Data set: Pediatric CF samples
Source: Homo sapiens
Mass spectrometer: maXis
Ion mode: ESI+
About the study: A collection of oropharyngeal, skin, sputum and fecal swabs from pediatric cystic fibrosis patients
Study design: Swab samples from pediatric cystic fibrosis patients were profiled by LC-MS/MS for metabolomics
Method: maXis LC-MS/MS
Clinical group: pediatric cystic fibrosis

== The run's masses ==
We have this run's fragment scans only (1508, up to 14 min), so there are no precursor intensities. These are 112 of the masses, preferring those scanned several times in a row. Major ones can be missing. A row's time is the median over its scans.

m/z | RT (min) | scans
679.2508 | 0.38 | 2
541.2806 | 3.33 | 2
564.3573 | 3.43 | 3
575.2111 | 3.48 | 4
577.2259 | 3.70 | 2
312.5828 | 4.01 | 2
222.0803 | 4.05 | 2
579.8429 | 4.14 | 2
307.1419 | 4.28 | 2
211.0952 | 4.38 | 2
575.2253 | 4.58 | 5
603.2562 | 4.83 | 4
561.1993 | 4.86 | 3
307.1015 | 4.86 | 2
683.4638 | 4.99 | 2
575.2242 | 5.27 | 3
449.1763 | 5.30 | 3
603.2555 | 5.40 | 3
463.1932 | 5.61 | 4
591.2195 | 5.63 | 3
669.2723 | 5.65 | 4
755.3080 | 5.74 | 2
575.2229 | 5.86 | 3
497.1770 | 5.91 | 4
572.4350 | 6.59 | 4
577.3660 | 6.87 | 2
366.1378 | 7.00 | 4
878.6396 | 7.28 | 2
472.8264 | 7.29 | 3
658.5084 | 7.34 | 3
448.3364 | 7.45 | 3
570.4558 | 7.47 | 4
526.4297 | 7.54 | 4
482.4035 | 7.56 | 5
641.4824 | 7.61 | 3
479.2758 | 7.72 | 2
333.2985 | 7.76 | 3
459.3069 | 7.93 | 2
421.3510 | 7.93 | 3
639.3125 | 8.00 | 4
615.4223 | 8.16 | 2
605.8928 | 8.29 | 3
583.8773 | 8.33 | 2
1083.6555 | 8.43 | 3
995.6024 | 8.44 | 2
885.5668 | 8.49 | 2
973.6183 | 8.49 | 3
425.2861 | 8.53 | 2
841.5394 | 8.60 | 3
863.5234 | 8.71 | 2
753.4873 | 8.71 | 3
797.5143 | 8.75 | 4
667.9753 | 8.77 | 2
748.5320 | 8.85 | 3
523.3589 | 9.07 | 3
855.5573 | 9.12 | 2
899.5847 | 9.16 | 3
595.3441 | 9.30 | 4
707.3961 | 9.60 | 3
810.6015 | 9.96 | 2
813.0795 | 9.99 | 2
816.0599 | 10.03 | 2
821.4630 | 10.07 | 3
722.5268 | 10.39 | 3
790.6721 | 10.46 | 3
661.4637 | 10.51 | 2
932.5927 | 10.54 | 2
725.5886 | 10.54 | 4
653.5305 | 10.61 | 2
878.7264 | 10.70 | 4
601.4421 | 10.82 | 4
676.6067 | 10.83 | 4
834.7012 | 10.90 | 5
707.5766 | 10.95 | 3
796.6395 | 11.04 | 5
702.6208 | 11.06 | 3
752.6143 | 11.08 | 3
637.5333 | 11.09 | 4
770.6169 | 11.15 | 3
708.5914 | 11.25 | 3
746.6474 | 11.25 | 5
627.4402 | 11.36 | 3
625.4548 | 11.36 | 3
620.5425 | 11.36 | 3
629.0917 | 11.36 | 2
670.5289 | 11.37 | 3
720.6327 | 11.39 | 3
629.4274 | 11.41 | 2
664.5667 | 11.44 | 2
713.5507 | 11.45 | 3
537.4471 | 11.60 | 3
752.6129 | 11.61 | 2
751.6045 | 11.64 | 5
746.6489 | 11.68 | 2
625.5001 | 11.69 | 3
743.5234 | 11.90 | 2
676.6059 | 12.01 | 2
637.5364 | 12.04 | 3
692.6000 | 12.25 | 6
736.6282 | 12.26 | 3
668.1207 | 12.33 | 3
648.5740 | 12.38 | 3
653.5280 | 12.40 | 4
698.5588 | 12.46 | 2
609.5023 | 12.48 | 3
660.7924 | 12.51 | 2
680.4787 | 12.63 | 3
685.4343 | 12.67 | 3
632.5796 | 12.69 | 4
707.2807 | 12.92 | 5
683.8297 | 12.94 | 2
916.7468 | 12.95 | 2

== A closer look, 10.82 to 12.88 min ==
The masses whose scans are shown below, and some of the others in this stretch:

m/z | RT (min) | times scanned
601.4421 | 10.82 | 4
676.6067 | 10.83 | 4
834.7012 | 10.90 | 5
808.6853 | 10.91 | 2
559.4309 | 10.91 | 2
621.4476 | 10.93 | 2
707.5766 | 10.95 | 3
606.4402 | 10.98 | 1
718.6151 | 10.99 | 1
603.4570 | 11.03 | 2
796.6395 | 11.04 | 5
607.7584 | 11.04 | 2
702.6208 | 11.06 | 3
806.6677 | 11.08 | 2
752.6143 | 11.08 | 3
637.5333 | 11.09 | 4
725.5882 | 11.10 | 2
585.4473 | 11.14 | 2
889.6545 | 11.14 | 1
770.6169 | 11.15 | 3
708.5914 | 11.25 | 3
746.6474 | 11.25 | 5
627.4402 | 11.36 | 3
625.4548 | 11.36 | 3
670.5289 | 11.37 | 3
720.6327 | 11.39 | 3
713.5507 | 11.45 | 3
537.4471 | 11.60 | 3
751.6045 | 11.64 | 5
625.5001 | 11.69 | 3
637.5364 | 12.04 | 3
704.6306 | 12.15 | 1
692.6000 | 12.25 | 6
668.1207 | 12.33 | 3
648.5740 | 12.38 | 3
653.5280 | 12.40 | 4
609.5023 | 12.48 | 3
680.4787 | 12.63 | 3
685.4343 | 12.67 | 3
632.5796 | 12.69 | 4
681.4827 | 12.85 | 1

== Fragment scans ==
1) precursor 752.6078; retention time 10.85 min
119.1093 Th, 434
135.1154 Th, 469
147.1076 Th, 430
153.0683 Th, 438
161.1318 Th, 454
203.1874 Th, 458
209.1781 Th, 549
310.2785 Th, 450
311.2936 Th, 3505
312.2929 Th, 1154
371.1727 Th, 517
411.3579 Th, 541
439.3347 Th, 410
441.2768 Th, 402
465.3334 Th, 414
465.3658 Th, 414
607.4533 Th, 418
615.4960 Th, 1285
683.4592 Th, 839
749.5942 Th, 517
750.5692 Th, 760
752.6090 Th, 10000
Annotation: Low-mass fragments fit 161.1318 C12H17+.

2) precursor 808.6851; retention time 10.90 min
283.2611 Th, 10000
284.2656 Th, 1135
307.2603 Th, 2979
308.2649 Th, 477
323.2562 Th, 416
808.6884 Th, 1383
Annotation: Tentatively CCCCCCCCCCCCCCCC(=O)OCCOCCOCCOCCOCCOCCOCCOCCOCCCCCCCCCCCCC or a related isomer (C45H90O10, [M+NH4]+). A better scan would help confirm this. Confidence 0.67.
Annotated peaks:
283.2611: C18H35O2+
323.2562: C20H35O3+
808.6884: precursor

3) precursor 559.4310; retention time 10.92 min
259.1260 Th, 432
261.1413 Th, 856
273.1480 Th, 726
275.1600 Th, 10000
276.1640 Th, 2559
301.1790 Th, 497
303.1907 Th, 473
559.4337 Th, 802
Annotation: Tentative composition C33H60NaO5+. Confidence 0.77.
Annotated peaks:
275.1600: C15H24NaO3+
303.1907: C17H28NaO3+
559.4337: precursor

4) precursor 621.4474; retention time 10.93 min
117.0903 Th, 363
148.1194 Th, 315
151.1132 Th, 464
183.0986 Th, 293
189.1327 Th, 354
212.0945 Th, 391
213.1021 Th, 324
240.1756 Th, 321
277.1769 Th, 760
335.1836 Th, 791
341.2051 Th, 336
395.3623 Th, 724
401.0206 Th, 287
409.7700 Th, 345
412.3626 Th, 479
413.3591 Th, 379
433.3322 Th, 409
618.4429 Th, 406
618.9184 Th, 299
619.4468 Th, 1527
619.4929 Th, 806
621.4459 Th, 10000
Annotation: Tentative composition C38H62NaO5+. Another ion of the same compound would help confirm this.

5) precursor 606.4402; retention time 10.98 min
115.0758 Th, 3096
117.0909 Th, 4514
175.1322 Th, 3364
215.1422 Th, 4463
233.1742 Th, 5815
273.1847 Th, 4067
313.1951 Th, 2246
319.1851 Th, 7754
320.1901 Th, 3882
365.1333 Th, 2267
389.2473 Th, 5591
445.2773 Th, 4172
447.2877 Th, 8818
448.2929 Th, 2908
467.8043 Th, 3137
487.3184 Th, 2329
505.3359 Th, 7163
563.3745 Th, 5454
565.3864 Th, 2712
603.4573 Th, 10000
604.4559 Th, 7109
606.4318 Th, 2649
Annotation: Low-mass fragments fit 117.0909 C6H13O2+, 115.0758 C6H11O2+.

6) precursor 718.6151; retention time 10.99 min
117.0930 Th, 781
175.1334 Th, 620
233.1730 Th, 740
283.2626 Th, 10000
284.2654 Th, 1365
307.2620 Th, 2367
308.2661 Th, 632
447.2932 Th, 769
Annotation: Candidate ion formulas, none certain: C41H84NO8+ 0.36.

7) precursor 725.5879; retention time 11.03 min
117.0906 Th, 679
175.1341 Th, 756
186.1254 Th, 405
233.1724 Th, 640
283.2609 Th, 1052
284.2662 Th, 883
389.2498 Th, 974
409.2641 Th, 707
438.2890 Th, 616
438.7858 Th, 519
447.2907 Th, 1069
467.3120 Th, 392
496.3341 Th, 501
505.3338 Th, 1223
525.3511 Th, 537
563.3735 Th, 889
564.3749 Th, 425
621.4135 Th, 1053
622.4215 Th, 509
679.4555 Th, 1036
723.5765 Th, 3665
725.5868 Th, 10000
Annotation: Tentative composition C41H82NaO8+. Another ion of the same compound would help confirm this.

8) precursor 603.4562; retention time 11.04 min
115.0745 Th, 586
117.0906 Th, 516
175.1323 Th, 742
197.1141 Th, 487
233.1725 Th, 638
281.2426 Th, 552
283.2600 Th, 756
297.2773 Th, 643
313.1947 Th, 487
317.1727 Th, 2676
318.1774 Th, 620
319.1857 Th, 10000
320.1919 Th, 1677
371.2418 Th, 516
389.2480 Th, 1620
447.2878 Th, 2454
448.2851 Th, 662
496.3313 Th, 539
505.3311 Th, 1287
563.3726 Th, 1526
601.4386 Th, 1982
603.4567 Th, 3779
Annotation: Tentative composition C35H64NaO6+.

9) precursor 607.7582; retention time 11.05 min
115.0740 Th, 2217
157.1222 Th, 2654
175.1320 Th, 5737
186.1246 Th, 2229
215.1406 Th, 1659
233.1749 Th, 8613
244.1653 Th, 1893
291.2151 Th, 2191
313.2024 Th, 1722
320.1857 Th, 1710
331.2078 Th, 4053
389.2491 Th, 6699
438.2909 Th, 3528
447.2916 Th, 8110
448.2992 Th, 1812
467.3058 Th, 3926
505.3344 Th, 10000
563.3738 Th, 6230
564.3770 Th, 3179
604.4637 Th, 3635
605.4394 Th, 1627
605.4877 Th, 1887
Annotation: Low-mass fragments fit 157.1222 C9H17O2+.

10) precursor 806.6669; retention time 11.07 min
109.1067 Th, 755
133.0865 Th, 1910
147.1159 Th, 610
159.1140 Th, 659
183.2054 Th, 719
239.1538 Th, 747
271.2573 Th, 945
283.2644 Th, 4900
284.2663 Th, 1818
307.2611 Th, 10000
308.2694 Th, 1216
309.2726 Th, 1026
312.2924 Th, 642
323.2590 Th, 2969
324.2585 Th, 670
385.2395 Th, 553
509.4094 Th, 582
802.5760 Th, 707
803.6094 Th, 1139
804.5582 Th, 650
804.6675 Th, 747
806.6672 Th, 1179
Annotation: Low-mass fragments fit 147.1159 C11H15+.

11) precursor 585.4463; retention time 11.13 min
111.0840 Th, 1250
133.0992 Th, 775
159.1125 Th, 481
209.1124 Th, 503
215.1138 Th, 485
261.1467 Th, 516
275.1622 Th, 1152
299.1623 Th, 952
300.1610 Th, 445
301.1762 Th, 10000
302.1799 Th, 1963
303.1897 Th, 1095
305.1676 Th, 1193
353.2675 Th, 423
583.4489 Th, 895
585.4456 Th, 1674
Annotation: Tentative composition C37H61O5+. A better scan would help confirm this. Some main peaks are unassigned, so the spectrum may be mixed.

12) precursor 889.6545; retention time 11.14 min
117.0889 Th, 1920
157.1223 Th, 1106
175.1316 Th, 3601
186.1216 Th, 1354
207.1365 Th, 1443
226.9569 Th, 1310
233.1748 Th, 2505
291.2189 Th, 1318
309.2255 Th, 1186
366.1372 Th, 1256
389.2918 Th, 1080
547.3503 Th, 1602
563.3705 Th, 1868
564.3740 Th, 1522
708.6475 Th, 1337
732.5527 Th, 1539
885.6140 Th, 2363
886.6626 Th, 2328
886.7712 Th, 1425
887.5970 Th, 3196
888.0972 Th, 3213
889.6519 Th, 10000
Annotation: Low-mass fragments fit 157.1223 C9H17O2+.

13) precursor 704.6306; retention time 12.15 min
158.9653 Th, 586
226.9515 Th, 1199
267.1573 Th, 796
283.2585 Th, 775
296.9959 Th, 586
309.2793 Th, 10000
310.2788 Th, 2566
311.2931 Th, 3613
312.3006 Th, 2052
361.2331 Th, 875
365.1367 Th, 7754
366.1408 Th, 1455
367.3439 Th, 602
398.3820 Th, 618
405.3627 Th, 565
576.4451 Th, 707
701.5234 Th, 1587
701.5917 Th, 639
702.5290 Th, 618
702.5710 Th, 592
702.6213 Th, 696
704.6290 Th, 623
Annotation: Candidate ion formulas, none certain: C41H87NO5P+ 0.09.

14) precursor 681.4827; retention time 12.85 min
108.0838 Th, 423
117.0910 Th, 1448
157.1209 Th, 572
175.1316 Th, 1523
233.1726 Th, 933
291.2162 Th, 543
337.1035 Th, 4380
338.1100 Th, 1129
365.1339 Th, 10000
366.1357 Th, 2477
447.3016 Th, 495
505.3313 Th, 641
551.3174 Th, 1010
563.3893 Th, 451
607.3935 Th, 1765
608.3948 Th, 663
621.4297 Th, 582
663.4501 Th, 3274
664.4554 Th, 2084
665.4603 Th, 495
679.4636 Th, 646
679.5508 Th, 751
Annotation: Mass differences fit NH3 to 664.4554. Low-mass fragments fit 117.0910 C6H13O2+.

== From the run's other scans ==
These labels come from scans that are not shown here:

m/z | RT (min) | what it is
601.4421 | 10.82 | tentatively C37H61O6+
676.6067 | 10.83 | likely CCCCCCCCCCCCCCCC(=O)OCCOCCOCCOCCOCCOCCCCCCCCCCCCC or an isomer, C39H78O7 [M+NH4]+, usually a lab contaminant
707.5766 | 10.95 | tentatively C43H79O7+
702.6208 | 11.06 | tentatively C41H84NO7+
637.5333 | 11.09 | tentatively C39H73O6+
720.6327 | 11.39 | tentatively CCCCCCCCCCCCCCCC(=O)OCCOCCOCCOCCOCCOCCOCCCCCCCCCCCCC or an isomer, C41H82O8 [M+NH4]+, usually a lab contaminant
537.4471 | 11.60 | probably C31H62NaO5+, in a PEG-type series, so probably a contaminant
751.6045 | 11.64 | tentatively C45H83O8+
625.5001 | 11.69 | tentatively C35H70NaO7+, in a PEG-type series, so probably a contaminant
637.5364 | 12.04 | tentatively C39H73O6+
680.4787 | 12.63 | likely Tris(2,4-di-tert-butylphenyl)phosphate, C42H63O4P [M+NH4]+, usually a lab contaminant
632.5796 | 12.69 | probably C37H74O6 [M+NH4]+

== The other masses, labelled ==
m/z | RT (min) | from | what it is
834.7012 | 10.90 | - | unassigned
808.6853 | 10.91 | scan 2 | tentatively CCCCCCCCCCCCCCCC(=O)OCCOCCOCCOCCOCCOCCOCCOCCOCCCCCCCCCCCCC or an isomer, C45H90O10 [M+NH4]+, usually a lab contaminant
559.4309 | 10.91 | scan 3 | tentatively C33H60NaO5+
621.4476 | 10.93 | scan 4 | tentatively C38H62NaO5+
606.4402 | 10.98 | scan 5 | unassigned
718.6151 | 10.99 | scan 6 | unassigned
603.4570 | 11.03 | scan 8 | tentatively C35H64NaO6+
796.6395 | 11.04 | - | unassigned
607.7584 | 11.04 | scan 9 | unassigned
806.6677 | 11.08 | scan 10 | unassigned
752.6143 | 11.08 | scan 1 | unassigned
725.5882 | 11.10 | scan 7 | tentatively C41H82NaO8+
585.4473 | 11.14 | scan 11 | tentatively C37H61O5+ (the spectrum may be mixed)
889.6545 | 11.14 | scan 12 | unassigned
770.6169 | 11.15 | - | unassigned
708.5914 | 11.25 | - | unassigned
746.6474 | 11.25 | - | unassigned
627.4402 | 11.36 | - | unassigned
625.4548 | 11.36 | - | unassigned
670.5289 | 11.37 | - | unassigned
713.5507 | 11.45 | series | probably a PEG-type polymer or detergent, one of a series 44.026 Da apart in neutral mass
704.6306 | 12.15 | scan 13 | unassigned
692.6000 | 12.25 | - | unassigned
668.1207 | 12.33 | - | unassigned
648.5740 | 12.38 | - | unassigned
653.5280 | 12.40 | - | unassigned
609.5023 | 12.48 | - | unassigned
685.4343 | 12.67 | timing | probably [M+Na]+ of the molecule that gives 680.4787 (likely Tris(2,4-di-tert-butylphenyl)phosphate), usually a lab contaminant
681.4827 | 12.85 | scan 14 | unassigned

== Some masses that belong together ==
- At 12.63 min, 2 masses probably come from one molecule, likely Tris(2,4-di-tert-butylphenyl)phosphate (C42H63O4P), usually a lab contaminant: 680.4787 [M+NH4]+ and 685.4343 [M+Na]+.